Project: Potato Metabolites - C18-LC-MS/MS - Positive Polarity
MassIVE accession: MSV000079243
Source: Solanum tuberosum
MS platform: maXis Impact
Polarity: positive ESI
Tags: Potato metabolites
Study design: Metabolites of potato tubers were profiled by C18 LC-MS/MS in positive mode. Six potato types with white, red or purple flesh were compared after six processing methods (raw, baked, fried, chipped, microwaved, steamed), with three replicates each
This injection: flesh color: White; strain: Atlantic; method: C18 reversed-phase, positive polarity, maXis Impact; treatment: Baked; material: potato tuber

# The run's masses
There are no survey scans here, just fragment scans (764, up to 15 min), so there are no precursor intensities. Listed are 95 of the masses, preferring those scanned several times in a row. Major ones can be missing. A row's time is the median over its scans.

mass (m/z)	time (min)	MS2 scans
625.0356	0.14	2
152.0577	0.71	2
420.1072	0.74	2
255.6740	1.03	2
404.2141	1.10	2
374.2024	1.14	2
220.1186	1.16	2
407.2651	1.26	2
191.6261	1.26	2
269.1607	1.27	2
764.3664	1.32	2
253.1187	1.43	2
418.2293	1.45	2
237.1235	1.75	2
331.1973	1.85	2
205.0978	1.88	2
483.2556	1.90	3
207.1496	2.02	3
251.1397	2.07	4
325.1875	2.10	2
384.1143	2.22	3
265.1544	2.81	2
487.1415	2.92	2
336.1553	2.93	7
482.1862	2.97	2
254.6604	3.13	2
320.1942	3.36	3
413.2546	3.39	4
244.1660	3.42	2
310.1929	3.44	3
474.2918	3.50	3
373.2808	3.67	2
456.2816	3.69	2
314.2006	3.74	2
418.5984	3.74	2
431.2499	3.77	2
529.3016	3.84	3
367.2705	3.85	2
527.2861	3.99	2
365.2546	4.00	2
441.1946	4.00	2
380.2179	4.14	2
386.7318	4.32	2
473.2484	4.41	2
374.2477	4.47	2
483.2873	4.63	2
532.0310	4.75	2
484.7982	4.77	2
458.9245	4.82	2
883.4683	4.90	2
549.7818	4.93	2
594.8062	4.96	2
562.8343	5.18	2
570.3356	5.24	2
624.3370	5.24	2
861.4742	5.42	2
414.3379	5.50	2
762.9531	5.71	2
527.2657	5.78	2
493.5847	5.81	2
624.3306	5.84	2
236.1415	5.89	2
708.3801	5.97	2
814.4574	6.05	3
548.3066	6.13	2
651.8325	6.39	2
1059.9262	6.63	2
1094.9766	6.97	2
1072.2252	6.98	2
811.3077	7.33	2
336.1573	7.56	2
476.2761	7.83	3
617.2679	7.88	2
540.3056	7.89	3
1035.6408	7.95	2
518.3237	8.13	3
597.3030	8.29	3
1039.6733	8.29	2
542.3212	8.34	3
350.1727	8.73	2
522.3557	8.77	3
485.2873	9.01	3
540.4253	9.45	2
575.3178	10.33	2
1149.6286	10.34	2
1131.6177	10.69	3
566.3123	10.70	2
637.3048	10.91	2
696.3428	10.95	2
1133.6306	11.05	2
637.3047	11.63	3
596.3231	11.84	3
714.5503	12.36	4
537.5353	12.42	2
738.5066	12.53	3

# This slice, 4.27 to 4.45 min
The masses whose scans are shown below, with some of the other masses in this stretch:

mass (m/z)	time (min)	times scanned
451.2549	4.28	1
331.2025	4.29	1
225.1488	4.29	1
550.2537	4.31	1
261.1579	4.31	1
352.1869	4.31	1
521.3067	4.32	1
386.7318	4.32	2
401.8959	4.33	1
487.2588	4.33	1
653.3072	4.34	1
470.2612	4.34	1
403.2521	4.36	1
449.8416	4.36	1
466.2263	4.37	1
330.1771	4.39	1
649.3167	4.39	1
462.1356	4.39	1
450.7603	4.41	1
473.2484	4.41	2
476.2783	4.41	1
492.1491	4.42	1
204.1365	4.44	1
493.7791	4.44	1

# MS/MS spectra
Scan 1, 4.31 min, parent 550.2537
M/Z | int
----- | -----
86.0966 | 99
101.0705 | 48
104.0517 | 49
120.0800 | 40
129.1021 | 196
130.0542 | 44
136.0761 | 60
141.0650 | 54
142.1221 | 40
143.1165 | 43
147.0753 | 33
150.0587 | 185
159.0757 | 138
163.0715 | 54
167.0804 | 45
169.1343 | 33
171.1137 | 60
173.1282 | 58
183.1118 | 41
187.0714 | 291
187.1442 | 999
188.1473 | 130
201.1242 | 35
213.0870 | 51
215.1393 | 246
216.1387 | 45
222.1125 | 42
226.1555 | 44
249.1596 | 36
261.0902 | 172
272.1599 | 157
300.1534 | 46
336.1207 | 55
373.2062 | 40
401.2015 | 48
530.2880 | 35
Ion C22H40N5O9S+, likely [M+H]+ of C22H39N5O9S; structure open.
Annotated peaks: 86.0966: C5H12N+; 101.0705: C4H9N2O+; 104.0517: C4H10NS+; 136.0761: C8H10NO+; 141.0650: C6H9N2O2+; 150.0587: C5H12NO2S+; 159.0757: C6H11N2O3+; 163.0715: C5H11N2O4+; 171.1137: C8H15N2O2+; 173.1282: C8H17N2O2+; 183.1118: C9H15N2O2+; 187.0714: C7H11N2O4+; 187.1442: C9H19N2O2+; 213.0870: C9H13N2O4+; 215.1393: C10H19N2O3+; 216.1387: C14H18NO+; 222.1125: C12H16NO3+; 226.1555: C11H20N3O2+; 272.1599: C12H22N3O4+

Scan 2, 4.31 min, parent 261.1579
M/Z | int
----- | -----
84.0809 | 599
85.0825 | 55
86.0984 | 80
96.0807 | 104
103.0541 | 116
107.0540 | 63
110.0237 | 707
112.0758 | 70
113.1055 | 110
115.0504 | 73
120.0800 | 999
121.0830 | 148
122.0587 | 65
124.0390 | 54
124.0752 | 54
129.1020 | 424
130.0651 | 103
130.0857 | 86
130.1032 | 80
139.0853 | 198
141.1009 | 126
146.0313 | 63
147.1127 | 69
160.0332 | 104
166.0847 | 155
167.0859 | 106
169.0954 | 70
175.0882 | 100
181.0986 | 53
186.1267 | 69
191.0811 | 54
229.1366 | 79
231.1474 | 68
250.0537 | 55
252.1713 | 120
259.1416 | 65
Fragments with one fitting formula: 130.0651 C9H8N+, 110.0237 C5H4NO2+, 103.0541 C8H7+, 96.0807 C6H10N+, 84.0809 C5H10N+. Often a marker: 84.0809 (lysine or pipecolate immonium); isomers are possible. Candidate ion formulas, none certain: C15H21N2O2+, score 0.18. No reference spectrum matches.

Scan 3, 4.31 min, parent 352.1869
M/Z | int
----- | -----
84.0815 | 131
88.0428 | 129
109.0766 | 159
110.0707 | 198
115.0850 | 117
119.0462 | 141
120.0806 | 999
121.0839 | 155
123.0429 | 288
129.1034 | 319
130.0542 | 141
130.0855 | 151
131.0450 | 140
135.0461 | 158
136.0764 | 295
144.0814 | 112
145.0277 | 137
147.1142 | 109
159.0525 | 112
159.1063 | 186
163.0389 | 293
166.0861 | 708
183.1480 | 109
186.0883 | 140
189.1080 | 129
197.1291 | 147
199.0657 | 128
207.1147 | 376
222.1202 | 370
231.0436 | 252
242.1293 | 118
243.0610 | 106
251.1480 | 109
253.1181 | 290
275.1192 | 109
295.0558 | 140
Ion C17H26N3O5+, likely [M+H]+ of C17H25N3O5; structure open. A better scan would help confirm this.
Annotated peaks: 84.0815: C5H10N+; 109.0766: C6H9N2+; 110.0707: C5H8N3+; 119.0462: C3H7N2O3+; 130.0855: C6H12NO2+; 131.0450: C4H7N2O3+; 136.0764: C8H10NO+; 144.0814: C10H10N+; 145.0277: C9H5O2+; 147.1142: C6H15N2O2+; 163.0389: C9H7O3+; 166.0861: C9H12NO2+; 183.1480: C10H19N2O+; 186.0883: C7H12N3O3+; 197.1291: C10H17N2O2+; 242.1293: C14H16N3O+; 253.1181: C12H17N2O4+ (loss of C5H9NO)
Structure candidates for C17H25N3O5 [M+H]+, most likely first: Ser-Val-Phe, CC(C)C(NC(=O)C(N)CO)C(=O)NC(Cc1ccccc1)C(=O)O 0.10; Val-Ser-Phe, CC(C)C(N)C(=O)NC(CO)C(=O)NC(Cc1ccccc1)C(=O)O 0.05; not listed 0.85

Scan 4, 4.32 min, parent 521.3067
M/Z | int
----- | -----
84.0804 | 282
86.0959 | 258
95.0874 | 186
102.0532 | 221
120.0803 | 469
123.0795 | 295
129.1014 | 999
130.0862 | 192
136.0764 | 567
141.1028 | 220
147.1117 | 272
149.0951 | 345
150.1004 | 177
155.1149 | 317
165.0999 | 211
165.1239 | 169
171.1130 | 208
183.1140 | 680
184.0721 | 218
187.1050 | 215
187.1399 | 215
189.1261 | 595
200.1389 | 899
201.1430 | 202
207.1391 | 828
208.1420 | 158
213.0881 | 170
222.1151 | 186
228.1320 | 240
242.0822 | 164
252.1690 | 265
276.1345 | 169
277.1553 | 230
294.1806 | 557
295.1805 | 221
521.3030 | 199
Fragments with one fitting formula: 147.1117 C6H15N2O2+, 86.0959 C5H12N+, 84.0804 C5H10N+. Often a marker: 84.0804 (lysine or pipecolate immonium); isomers are possible. No formula scored well. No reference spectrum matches.

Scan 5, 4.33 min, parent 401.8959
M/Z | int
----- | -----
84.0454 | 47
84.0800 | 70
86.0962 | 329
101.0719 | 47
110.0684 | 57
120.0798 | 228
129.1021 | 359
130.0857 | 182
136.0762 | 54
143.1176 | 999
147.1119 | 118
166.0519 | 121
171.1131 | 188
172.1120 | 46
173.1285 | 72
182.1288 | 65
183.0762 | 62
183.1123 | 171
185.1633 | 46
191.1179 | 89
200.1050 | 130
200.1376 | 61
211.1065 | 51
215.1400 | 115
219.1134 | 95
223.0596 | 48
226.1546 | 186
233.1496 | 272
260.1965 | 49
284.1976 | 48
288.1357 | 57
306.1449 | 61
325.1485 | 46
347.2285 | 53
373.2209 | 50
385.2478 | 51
Fragments with one fitting formula: 147.1119 C6H15N2O2+, 86.0962 C5H12N+, 84.0800 C5H10N+. Often a marker: 86.0962 (leucine or isoleucine immonium); isomers are possible. No formula scored well. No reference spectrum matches.

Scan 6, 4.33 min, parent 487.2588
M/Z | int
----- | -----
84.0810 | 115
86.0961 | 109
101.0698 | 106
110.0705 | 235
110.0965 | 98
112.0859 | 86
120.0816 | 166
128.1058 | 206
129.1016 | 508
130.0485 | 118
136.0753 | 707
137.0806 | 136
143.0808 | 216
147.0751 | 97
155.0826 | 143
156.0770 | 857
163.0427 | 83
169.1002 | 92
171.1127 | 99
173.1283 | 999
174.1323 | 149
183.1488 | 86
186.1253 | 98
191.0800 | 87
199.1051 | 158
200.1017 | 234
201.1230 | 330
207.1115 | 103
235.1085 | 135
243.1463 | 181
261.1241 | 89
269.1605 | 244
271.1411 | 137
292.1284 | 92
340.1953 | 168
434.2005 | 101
Fragments with one fitting formula: 147.0751 C5H11N2O3+, 110.0965 C7H12N+, 101.0698 C4H9N2O+, 86.0961 C5H12N+, 84.0810 C5H10N+. No formula scored well. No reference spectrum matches.

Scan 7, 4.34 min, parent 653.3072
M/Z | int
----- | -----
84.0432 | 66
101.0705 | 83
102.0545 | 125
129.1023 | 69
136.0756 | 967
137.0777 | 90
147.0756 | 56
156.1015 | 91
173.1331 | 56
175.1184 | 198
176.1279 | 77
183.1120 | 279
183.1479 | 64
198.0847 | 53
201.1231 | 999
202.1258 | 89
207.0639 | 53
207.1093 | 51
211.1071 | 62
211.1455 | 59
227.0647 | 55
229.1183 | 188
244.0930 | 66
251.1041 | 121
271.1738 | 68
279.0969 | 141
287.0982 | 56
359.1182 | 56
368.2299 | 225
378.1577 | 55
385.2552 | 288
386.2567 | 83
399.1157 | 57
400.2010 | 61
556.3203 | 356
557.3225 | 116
Fragments with one fitting formula: 173.1331 C13H17+, 147.0756 C5H11N2O3+, 102.0545 C4H8NO2+, 101.0705 C4H9N2O+. No formula scored well. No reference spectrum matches.

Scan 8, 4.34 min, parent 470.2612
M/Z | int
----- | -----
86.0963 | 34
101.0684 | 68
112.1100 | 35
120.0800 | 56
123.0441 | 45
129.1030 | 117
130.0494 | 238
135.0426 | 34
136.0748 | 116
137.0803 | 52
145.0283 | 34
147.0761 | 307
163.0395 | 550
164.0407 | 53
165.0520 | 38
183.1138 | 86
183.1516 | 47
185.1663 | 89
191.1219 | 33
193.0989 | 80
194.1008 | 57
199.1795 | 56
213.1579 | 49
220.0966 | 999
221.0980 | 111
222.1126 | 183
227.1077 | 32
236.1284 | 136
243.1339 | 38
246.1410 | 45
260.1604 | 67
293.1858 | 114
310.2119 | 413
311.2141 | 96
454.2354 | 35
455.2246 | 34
Tentative composition C26H36N3O5+. The call may need more than this one scan.
Annotated peaks: 123.0441: C7H7O2+; 130.0494: C5H8NO3+; 136.0748: C8H10NO+; 147.0761: C5H11N2O3+; 163.0395: C9H7O3+; 183.1138: C9H15N2O2+; 185.1663: C10H21N2O+; 193.0989: C10H13N2O2+; 194.1008: C7H16NO5+; 199.1795: C11H23N2O+; 213.1579: C11H21N2O2+; 220.0966: C12H14NO3+; 222.1126: C12H16NO3+; 236.1284: C13H18NO3+; 260.1604: C11H22N3O4+; 293.1858: C16H25N2O3+; 310.2119: C16H28N3O3+

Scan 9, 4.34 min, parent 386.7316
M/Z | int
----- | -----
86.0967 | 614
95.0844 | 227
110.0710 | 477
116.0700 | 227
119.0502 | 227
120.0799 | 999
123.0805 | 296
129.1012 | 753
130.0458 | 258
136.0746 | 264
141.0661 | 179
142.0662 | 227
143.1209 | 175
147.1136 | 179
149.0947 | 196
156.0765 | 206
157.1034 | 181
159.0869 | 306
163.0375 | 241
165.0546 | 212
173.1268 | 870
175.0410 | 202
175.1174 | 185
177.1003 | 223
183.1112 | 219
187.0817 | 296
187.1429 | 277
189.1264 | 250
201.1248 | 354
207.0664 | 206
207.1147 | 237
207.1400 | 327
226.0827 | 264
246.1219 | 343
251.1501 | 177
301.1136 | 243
Fragments with one fitting formula: 142.0662 C10H8N+, 116.0700 C5H10NO2+, 86.0967 C5H12N+. Often a marker: 86.0967 (leucine or isoleucine immonium); isomers are possible. No formula scored well. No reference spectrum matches.

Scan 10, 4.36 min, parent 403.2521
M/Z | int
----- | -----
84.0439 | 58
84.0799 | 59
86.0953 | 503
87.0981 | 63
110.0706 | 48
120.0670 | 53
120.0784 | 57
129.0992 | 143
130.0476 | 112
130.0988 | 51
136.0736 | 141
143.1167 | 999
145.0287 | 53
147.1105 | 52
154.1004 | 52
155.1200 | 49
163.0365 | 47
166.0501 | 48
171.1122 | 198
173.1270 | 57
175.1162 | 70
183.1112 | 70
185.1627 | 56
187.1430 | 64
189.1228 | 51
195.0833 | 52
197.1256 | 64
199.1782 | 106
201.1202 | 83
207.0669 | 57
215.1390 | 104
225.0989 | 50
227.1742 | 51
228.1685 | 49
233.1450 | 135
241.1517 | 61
Ion C18H35N4O6+, likely [M+H]+ of C18H34N4O6; structure open.
Annotated peaks: 84.0439: C4H6NO+; 84.0799: C5H10N+; 86.0953: C5H12N+; 110.0706: C5H8N3+; 143.1167: C7H15N2O+; 145.0287: C9H5O2+; 166.0501: C8H8NO3+; 171.1122: C8H15N2O2+; 173.1270: C8H17N2O2+; 183.1112: C9H15N2O2+; 187.1430: C9H19N2O2+; 189.1228: C8H17N2O3+; 197.1256: C5H17N4O4+; 215.1390: C10H19N2O3+; 227.1742: C12H23N2O2+; 241.1517: C7H21N4O5+

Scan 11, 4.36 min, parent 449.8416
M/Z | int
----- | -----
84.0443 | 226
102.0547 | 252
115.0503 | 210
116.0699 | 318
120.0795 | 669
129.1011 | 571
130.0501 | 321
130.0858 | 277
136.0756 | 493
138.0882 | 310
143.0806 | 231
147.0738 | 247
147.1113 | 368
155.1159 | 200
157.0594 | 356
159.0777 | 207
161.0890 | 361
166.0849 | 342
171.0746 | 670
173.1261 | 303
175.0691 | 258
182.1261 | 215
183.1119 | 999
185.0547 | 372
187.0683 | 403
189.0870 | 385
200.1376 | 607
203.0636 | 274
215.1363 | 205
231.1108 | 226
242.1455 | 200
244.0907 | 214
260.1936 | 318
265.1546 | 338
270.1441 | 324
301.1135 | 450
Fragments with one fitting formula: 130.0501 C5H8NO3+, 116.0699 C5H10NO2+, 102.0547 C4H8NO2+, 84.0443 C4H6NO+. Often a marker: 84.0443 (glutamate or glutamine fragment); isomers are possible. No formula scored well. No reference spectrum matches.

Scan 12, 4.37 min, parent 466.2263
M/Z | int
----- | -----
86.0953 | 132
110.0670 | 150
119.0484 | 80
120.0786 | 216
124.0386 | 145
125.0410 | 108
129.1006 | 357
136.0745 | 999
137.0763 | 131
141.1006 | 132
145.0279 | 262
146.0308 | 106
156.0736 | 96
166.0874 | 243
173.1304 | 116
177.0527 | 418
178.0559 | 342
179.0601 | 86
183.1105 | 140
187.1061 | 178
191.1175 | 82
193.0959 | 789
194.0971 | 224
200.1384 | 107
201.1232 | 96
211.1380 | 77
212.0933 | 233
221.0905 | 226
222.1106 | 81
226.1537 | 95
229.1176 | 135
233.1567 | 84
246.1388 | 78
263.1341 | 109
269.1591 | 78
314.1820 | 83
Ion C21H32N5O7+, likely [M+H]+ of C21H31N5O7; structure open.
Annotated peaks: 86.0953: C5H12N+; 119.0484: C8H7O+; 124.0386: C6H6NO2+; 145.0279: C9H5O2+; 166.0874: C9H12NO2+; 191.1175: C11H15N2O+; 200.1384: C9H18N3O2+; 201.1232: C9H17N2O3+; 226.1537: C11H20N3O2+; 229.1176: C10H17N2O4+; 263.1341: C9H19N4O5+; 314.1820: C13H24N5O4+
Structure candidates for C21H31N5O7 [M+H]+, most likely first: CC(C)CC(NC(=O)C(CC(N)=O)NC(=O)C(Cc1ccc(O)cc1)NC(=O)CN)C(=O)O (in silico) 0.08; CCC(C)C(NC(=O)C(CC(N)=O)NC(=O)C(Cc1ccc(O)cc1)NC(=O)CN)C(=O)O (in silico) 0.03; not listed 0.89

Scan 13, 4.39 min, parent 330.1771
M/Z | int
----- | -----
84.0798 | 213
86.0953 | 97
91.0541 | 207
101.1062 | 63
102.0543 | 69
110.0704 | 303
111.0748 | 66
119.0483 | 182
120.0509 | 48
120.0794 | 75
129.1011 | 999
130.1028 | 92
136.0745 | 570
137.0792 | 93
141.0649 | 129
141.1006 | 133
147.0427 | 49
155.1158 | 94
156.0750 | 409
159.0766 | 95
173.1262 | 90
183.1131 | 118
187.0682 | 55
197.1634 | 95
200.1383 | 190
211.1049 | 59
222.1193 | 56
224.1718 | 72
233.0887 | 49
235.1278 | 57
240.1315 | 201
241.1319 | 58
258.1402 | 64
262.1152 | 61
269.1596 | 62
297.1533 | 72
Fragments with one fitting formula: 102.0543 C4H8NO2+, 101.1062 C5H13N2+, 91.0541 C7H7+, 86.0953 C5H12N+, 84.0798 C5H10N+. Often a marker: 91.0541 (benzyl or tropylium), 84.0798 (lysine or pipecolate immonium); isomers are possible. No formula scored well. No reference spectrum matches.

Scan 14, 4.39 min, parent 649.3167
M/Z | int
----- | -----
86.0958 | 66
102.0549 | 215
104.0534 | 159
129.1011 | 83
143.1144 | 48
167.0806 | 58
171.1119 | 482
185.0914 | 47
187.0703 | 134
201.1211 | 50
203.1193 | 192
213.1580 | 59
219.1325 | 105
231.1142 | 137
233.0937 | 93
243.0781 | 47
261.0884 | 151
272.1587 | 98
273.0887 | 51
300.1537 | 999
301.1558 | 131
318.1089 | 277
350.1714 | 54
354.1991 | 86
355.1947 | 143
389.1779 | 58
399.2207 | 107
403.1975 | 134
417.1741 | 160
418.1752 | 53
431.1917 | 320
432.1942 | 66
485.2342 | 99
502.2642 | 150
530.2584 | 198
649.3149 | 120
Ion C27H49N6O10S+, likely [M+H]+ of C27H48N6O10S; structure open. Class: Carboxylic acids and derivatives.
Annotated peaks: 86.0958: C5H12N+; 102.0549: C4H8NO2+; 104.0534: C4H10NS+; 167.0806: C8H11N2O2+; 171.1119: C8H15N2O2+; 185.0914: C8H13N2O3+; 187.0703: C7H11N2O4+; 203.1193: C12H15N2O+; 530.2584: C26H36N5O7+; 649.3149: C27H49N6O10S+ precursor

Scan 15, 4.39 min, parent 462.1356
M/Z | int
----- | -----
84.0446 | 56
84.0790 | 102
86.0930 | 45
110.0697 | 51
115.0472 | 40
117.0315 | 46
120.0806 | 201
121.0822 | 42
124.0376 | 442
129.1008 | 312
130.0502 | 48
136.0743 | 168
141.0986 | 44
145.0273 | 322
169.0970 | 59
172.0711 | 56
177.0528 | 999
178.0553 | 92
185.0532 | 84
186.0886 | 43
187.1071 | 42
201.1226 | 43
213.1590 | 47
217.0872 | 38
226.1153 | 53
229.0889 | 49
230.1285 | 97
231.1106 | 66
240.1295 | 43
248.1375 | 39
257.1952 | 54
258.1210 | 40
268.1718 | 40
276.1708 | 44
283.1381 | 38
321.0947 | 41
Tentative composition C22H24NO10+. A better scan would help confirm this.

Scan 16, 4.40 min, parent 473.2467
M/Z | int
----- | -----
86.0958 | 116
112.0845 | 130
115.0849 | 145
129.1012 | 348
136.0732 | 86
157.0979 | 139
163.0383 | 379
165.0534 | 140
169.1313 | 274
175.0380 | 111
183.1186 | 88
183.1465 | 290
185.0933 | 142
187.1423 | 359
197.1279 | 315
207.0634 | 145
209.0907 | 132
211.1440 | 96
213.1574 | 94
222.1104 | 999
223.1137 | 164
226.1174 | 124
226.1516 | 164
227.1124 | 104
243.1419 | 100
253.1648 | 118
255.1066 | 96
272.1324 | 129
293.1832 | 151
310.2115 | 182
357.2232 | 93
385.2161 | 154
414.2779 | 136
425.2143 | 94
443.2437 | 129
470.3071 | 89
Mass differences fit C6H12O6 to 293.1832. Fragments with one fitting formula: 86.0958 C5H12N+. No formula scored well. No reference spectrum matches.

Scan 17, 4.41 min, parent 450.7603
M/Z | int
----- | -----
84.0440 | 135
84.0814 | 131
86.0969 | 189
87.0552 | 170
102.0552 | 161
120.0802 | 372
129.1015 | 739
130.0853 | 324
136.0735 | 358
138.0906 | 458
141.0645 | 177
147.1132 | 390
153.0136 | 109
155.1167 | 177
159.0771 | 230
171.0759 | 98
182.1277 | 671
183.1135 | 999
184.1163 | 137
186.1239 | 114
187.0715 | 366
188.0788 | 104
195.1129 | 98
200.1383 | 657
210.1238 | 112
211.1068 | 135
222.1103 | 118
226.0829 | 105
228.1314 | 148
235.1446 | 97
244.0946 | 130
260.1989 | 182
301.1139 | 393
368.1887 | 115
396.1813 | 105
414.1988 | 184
Fragments with one fitting formula: 102.0552 C4H8NO2+, 87.0552 C3H7N2O+, 86.0969 C5H12N+, 84.0814 C5H10N+. Often a marker: 86.0969 (leucine or isoleucine immonium); isomers are possible. No formula scored well. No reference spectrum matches.

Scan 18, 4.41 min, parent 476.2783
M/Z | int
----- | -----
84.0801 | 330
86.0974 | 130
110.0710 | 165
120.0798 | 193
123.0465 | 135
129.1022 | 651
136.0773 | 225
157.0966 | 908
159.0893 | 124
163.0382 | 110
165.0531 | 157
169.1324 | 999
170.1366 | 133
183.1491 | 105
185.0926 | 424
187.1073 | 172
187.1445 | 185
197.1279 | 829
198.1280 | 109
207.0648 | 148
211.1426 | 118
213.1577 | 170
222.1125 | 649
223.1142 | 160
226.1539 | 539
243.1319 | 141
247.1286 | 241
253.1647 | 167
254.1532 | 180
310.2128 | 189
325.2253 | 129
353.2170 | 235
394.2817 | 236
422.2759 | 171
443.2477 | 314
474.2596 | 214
Fragments with one fitting formula: 86.0974 C5H12N+, 84.0801 C5H10N+. Often a marker: 84.0801 (lysine or pipecolate immonium); isomers are possible. Candidate ion formulas, none certain: C22H42N3O6S+, score 0.08. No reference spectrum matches.

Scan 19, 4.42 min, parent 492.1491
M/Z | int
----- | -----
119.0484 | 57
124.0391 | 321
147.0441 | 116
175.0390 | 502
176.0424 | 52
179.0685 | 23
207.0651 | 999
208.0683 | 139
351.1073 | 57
Ion C23H26NO11+, likely [M+H]+ of C23H25NO11; structure open. Class: Cinnamic acids and derivatives.
Annotated peaks: 119.0484: C8H7O+; 124.0391: C6H6NO2+; 147.0441: C9H7O2+; 175.0390: C10H7O3+; 207.0651: C11H11O4+; 351.1073: C17H19O8+
Structure candidates for C23H25NO11 [M+H]+, most likely first: COc1cc(C=CC(=O)OCC2OC(OC(=O)c3cccnc3)C(O)C(O)C2O)cc(OC)c1O (in silico) 0.21; not listed 0.79

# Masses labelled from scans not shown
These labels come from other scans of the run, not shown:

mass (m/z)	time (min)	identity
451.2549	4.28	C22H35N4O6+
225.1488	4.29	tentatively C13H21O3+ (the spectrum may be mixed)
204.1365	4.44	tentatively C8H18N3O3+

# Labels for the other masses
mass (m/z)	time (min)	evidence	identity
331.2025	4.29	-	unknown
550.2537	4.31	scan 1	probably C22H39N5O9S [M+H]+
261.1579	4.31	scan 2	unknown
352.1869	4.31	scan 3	probably C17H25N3O5 [M+H]+
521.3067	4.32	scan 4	unknown
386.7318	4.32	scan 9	unknown
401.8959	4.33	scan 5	unknown
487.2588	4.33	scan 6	unknown
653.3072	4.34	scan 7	unknown
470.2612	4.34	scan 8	tentatively C26H36N3O5+
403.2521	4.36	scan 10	probably C18H34N4O6 [M+H]+
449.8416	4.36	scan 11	unknown
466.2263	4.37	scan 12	probably C21H31N5O7 [M+H]+
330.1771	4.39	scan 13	unknown
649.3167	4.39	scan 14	probably C27H48N6O10S [M+H]+
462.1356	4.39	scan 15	tentatively C22H24NO10+
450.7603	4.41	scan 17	unknown
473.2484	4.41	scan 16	unknown
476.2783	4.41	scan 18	unknown
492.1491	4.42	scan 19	probably C23H25NO11 [M+H]+
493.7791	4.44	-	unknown